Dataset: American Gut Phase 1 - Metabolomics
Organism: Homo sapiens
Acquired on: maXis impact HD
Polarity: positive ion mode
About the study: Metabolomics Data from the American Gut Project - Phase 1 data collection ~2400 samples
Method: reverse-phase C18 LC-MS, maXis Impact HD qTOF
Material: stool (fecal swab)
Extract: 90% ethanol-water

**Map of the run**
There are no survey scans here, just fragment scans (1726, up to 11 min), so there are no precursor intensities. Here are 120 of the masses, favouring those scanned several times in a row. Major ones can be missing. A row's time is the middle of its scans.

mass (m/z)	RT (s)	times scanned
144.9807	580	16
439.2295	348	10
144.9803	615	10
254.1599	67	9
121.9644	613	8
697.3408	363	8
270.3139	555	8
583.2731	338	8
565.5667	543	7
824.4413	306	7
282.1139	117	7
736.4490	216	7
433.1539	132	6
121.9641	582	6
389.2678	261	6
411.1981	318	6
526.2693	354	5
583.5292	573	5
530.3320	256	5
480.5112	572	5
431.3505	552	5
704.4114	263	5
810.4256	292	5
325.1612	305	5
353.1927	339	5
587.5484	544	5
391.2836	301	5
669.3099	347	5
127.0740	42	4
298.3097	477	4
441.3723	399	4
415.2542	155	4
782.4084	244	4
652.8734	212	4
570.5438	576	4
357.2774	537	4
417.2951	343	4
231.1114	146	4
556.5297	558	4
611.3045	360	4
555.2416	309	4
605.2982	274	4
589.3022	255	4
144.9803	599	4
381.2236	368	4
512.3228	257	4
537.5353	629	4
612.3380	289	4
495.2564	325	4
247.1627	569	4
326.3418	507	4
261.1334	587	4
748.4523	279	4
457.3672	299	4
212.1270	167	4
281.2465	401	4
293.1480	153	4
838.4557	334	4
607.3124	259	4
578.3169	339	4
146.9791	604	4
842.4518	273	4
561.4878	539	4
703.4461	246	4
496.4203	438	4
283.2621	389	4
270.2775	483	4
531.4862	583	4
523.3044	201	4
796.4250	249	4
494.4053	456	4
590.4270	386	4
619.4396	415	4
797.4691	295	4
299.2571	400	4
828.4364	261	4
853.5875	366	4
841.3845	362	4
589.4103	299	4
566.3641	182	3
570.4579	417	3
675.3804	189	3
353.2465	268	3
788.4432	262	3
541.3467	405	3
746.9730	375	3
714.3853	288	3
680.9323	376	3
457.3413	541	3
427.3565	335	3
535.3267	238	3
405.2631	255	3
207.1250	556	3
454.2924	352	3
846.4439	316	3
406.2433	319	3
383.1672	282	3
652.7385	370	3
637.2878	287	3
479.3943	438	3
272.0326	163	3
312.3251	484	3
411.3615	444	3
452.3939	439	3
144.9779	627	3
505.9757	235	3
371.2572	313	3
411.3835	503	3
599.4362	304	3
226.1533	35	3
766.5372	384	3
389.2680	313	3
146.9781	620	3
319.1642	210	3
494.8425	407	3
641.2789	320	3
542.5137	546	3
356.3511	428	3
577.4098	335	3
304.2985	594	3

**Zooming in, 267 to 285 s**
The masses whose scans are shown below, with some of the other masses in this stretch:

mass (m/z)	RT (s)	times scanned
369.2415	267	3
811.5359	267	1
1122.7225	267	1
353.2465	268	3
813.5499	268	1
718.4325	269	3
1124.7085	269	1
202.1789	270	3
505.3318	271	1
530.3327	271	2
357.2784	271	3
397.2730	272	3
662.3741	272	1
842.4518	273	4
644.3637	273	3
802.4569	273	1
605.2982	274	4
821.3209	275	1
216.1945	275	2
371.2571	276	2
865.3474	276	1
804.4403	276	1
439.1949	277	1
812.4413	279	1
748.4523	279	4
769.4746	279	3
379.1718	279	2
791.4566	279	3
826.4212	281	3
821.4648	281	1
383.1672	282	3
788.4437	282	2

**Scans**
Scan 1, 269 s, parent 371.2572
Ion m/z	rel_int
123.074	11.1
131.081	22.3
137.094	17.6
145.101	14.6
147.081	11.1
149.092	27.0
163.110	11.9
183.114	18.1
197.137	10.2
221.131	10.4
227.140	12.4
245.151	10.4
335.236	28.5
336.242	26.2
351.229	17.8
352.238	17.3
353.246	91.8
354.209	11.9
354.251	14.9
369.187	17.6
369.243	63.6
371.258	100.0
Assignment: Ion formula C24H35O3+; adduct and structure open.

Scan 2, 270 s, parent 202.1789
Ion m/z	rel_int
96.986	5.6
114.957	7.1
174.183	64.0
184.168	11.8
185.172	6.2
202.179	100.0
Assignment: Ion formula probably C11H24NO2+. A better scan would help confirm this.

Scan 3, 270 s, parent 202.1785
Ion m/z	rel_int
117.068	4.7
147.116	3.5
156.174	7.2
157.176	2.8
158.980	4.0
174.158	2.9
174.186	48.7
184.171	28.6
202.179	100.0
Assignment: Fragments with one fitting formula: 156.174 C10H22N+.

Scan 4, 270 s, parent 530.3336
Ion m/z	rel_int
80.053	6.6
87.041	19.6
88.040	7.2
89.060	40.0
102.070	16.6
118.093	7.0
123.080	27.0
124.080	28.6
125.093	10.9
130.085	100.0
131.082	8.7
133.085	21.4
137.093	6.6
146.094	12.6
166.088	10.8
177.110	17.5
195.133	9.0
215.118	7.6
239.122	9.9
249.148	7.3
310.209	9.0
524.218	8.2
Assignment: Fragments with one fitting formula: 89.060 C4H9O2+, 88.040 C3H6NO2+.

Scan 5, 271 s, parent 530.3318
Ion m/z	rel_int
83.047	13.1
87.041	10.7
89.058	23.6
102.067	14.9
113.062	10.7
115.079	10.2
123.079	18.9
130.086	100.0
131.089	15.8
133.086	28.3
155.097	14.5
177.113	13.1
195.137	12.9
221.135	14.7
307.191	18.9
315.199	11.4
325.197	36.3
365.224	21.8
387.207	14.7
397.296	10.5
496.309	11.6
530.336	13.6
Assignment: Fragments with one fitting formula: 133.086 C6H13O3+, 130.086 C6H12NO2+.

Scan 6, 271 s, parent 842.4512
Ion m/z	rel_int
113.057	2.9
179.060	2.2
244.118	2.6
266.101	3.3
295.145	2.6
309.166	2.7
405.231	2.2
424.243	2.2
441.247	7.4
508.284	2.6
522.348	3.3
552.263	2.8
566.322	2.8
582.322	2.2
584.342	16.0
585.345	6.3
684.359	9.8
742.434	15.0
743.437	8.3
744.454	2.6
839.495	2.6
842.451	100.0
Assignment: Ion formula probably C42H68NO16+. This ion alone may not settle the call. (p = 0.73).
Peak formulas, by exact mass:
  244.118: C11H18NO5+
  266.101: C13H16NO5+
  405.231: C26H31NO3+•
  424.243: C23H36O7+•
  441.247: C23H37O8+
  552.263: C24H42NO13+
  584.342: C30H50NO10+
  684.359: C34H54NO13+
  742.434: C38H64NO13+
  744.454: C38H66NO13+ loss of C4H2O3
  842.451: precursor

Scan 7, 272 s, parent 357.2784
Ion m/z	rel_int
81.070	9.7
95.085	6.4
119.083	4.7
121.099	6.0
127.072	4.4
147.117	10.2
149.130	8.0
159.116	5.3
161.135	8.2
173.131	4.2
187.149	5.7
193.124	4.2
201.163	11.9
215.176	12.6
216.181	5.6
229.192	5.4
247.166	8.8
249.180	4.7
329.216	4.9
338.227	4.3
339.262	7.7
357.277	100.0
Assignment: Ion formula C24H37O2+; adduct and structure open.

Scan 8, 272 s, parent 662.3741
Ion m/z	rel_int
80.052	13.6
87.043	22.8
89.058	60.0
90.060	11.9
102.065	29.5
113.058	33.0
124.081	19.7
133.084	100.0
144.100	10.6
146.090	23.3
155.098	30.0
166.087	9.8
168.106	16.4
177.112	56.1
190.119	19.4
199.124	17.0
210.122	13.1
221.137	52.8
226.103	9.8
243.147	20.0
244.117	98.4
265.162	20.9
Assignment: Ion formula probably C32H56NO13+. This spectrum alone may not be enough to confirm it. Some main peaks are unassigned, so the spectrum may be mixed.

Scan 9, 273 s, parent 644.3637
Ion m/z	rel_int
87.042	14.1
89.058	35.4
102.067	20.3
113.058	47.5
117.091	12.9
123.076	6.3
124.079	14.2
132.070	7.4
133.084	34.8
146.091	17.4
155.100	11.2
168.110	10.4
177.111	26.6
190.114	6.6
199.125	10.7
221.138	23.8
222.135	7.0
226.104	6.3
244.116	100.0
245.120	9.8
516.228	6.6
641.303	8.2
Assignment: Ion formula probably C28H50N7O10+. This spectrum alone may not be enough to confirm it. (p = 0.54).
Peak formulas, by exact mass:
  117.091: C6H13O2+
  123.076: C3H11N2O3+
  221.138: C10H21O5+
  222.135: C10H16N5O+
  516.228: C21H34N5O10+

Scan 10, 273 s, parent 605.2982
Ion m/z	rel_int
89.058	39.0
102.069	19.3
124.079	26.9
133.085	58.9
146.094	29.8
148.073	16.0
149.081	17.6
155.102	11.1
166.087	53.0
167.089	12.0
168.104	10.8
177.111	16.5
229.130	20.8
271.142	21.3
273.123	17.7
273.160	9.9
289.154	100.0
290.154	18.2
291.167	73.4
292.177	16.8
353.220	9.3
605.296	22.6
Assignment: Likely formula C33H40N4O7 ([M+H]+, ion C33H41N4O7+). A better scan would help confirm this. (p = 0.79).
Peak formulas, by exact mass:
  229.130: C9H17N4O3+
  271.142: C16H19N2O2+
  273.123: C15H17N2O3+
  273.160: C16H21N2O2+
  289.154: C16H21N2O3+
  290.154: C20H20NO+
  292.177: C16H24N2O3+•
  353.220: C22H29N2O2+
  605.296: precursor

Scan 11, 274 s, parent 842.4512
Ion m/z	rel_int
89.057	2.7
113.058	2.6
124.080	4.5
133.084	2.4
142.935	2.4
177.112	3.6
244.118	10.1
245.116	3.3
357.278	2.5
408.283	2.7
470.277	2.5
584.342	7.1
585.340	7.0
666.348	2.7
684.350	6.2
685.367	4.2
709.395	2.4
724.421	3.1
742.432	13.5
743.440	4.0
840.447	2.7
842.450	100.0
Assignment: Ion formula probably C42H68NO16+. This ion alone may not settle the call. (p = 0.67).
Peak formulas, by exact mass:
  244.118: C11H18NO5+
  245.116: C15H17O3+
  357.278: C24H37O2+
  584.342: C30H50NO10+
  585.340: C34H49O8+
  666.348: C34H52NO12+
  743.440: C38H65NO13+•

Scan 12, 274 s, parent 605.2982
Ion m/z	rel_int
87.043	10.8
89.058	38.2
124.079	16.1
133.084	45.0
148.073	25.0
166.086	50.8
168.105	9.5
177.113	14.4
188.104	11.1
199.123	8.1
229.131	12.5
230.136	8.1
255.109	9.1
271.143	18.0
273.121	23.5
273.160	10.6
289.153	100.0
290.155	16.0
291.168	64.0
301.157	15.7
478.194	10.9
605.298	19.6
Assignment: Likely formula C33H40N4O7 ([M+H]+, ion C33H41N4O7+). (p = 0.82).
Peak formulas, by exact mass:
  87.043: C4H7O2+
  166.086: C9H12NO2+
  199.123: C13H15N2+
  255.109: C10H15N4O4+
  271.143: C16H19N2O2+
  273.121: C12H19NO6+•
  273.160: C16H21N2O2+
  289.153: C16H21N2O3+
  301.157: C22H21O+
  478.194: C26H28N3O6+
  605.298: precursor

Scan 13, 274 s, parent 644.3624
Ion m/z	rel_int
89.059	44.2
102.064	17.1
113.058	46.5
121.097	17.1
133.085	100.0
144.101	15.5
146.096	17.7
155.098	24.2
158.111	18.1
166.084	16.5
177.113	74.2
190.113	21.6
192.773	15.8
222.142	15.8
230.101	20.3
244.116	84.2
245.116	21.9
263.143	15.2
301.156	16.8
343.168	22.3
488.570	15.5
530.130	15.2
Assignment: Fragments with one fitting formula: 146.096 C10H12N+, 121.097 C4H13N2O2+, 89.059 C4H9O2+.

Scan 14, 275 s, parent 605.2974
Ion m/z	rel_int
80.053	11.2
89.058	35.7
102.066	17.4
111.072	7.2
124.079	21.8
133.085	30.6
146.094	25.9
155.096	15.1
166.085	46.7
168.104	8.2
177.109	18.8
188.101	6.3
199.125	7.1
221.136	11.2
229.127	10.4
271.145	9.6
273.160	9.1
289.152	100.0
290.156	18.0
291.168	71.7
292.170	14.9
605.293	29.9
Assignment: Likely formula C33H40N4O7 ([M+H]+, ion C33H41N4O7+). A better scan would help confirm this. (p = 0.79).
Peak formulas, by exact mass:
  102.066: C3H8N3O+
  166.085: C9H12NO2+
  271.145: C16H19N2O2+
  273.160: C16H21N2O2+
  291.168: C16H23N2O3+
  605.293: precursor

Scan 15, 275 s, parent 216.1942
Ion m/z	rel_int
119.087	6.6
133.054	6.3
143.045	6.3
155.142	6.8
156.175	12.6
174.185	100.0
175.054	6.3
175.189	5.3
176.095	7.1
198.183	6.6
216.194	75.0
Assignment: Fragments with one fitting formula: 174.185 C10H24NO+.

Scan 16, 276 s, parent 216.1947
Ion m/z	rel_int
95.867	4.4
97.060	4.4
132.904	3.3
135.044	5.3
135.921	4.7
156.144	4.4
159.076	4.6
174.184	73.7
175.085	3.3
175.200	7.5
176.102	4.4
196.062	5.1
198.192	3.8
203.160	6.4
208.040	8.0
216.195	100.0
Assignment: Likely formula C12H25NO2 ([M+H]+, ion C12H26NO2+). A better scan would help confirm this. (p = 0.87).
Ranked candidates for C12H25NO2 [M+H]+:
  CC(=O)NCCCCCCCCCCO (in silico) (9%)
  CC(=O)OCCCCCCCCCCN (in silico) (4%)
  none of these (87%)
Peak formulas, by exact mass:
  174.184: C10H24NO+ loss of C2H2O
  216.195: precursor

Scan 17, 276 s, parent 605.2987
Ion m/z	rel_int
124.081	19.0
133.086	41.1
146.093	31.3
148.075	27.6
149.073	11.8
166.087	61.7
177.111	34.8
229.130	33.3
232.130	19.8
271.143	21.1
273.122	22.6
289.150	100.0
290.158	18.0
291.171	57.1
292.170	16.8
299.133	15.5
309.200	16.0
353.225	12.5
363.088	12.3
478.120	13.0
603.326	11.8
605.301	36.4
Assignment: Likely formula C33H40N4O7 ([M+H]+, ion C33H41N4O7+). A better scan would help confirm this. (p = 0.79).
Peak formulas, by exact mass:
  146.093: C5H12N3O2+
  148.075: C9H10NO+
  166.087: C9H12NO2+
  271.143: C16H19N2O2+
  273.122: C15H17N2O3+
  289.150: C11H21N4O5+
  291.171: C16H23N2O3+
  292.170: C20H22NO+
  299.133: C12H19N4O5+
  309.200: C13H29N2O6+
  353.225: C27H29+
  363.088: C21H15O6+
  605.301: precursor

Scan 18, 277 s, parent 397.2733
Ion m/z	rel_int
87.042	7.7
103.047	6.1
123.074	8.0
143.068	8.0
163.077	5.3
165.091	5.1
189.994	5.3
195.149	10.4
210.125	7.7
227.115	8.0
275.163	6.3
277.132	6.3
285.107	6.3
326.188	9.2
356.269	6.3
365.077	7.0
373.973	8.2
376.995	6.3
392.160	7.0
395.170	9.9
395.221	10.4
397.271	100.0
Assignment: Ion formula probably C24H38NaO3+. A better scan would help confirm this.

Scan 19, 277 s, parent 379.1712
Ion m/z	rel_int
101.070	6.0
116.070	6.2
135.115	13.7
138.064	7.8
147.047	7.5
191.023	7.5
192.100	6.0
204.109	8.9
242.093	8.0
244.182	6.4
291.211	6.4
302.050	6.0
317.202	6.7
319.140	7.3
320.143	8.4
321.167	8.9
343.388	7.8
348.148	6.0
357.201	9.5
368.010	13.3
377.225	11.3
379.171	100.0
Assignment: Ion formula probably C18H28NaO7+. A better scan would help confirm this.

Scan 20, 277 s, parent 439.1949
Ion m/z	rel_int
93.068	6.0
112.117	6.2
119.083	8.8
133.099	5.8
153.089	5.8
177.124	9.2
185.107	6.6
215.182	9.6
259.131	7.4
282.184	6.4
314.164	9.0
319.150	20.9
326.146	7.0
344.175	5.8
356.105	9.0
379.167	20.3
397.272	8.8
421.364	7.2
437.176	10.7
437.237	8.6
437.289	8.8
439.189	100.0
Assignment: Mass differences fit C6H12O6 to 259.131.

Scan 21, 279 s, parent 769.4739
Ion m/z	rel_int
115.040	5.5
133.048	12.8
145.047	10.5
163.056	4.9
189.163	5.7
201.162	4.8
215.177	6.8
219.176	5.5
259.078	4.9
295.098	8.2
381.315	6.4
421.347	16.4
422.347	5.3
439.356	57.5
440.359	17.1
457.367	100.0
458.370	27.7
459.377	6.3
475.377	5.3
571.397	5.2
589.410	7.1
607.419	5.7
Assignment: Ion formula probably C41H69O13+. (p = 0.69).
Peak formulas, by exact mass:
  133.048: C5H9O4+
  189.163: C14H21+
  381.315: C27H41O+
  421.347: C30H45O+
  439.356: C30H47O2+
  457.367: C30H49O3+
  475.377: C30H51O4+
  571.397: C35H55O6+
  589.410: C35H57O7+
  607.419: C35H59O8+

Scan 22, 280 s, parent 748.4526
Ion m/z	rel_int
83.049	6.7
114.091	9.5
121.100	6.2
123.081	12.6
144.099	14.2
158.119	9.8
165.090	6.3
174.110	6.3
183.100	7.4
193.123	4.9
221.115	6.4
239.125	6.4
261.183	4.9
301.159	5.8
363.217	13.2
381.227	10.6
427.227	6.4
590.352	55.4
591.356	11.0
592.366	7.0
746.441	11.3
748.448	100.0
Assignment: Fragments with one fitting formula: 123.081 C8H11O+, 121.100 C9H13+, 83.049 C5H7O+.

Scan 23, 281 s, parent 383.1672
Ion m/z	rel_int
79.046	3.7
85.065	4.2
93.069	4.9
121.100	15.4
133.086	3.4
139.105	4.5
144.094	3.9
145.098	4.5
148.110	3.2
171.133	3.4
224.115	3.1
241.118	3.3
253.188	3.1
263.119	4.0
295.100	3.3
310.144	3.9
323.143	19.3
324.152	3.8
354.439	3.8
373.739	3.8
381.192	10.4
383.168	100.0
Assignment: Ion formula probably C17H28NaO8+.

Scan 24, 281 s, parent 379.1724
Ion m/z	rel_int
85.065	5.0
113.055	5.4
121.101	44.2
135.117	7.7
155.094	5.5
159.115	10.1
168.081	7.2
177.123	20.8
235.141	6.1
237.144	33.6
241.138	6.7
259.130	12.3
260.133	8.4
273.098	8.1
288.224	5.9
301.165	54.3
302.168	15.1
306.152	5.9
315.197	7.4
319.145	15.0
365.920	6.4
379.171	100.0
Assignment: Ion formula probably C18H28NaO7+. (p = 0.63).
Peak formulas, by exact mass:
  85.065: C5H9O+
  121.101: C9H13+
  135.117: C10H15+
  237.144: C12H22NaO3+
  259.130: C14H20NaO3+
  301.165: C15H25O6+ loss of C3H3NaO
  379.171: precursor

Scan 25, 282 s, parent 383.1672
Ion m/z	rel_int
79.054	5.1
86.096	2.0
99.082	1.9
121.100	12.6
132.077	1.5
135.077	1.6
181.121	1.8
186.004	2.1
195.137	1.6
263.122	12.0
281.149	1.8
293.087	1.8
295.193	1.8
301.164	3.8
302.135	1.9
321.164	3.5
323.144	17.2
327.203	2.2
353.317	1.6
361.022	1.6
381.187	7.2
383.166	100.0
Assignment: Fragments with one fitting formula: 121.100 C9H13+, 86.096 C5H12N+, 79.054 C6H7+.

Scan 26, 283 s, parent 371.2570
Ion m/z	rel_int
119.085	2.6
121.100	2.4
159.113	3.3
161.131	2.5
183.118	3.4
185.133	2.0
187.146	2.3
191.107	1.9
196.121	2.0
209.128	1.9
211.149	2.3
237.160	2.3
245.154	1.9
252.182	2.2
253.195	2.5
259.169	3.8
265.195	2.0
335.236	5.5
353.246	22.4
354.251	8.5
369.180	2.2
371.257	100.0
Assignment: Likely formula C24H38O5 ([M+H-2H2O]+, ion C24H35O3+). (p = 0.78). Likely class: Steroids and steroid derivatives.
Ranked candidates for C24H38O5 [M+H-2H2O]+:
  3beta,7alpha,12alpha-Trihydroxychol-5-en-24-oic Acid, CC(CCC(=O)O)C1CCC2C3C(O)C=C4CC(O)CCC4(C)C3CC(O)C12C (11%)
  none of these (89%)
Peak formulas, by exact mass:
  119.085: C9H11+
  121.100: C9H13+
  161.131: C12H17+
  185.133: C14H17+
  191.107: C12H15O2+
  211.149: C16H19+
  245.154: C16H21O2+
  253.195: C19H25+
  259.169: C17H23O2+
  265.195: C20H25+
  335.236: C24H31O+ loss of 2 H2O
  353.246: C24H33O2+ loss of H2O
  371.257: precursor

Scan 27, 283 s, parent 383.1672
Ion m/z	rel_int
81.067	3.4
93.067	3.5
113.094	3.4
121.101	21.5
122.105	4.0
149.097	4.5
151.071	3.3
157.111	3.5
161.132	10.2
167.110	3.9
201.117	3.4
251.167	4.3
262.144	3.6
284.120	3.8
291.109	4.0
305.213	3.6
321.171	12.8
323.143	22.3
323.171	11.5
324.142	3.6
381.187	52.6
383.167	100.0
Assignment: Ion formula probably C17H28NaO8+. A better scan would help confirm this.

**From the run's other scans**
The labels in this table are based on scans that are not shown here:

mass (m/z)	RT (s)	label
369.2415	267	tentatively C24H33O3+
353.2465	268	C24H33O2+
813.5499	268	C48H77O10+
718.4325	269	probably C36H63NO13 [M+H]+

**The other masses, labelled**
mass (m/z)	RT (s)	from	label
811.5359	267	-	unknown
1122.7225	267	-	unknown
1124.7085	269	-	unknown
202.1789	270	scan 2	tentatively C11H24NO2+
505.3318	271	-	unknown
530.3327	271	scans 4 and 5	unknown
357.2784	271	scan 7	probably C24H37O2+
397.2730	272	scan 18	tentatively C24H38NaO3+
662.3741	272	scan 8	tentatively C32H56NO13+ (the spectrum may be mixed)
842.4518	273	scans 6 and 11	tentatively C42H68NO16+
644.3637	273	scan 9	tentatively C28H50N7O10+
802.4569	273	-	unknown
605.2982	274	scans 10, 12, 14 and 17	probably C33H40N4O7 [M+H]+
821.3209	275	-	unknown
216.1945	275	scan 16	probably C12H25NO2 [M+H]+
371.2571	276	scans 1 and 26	probably C24H38O5 [M+H-2H2O]+
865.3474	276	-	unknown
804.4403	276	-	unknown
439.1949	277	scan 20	unknown
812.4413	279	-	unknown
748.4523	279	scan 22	unknown
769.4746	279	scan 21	tentatively C41H69O13+
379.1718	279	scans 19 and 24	tentatively C18H28NaO7+
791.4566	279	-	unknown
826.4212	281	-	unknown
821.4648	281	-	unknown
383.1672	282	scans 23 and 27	tentatively C17H28NaO8+
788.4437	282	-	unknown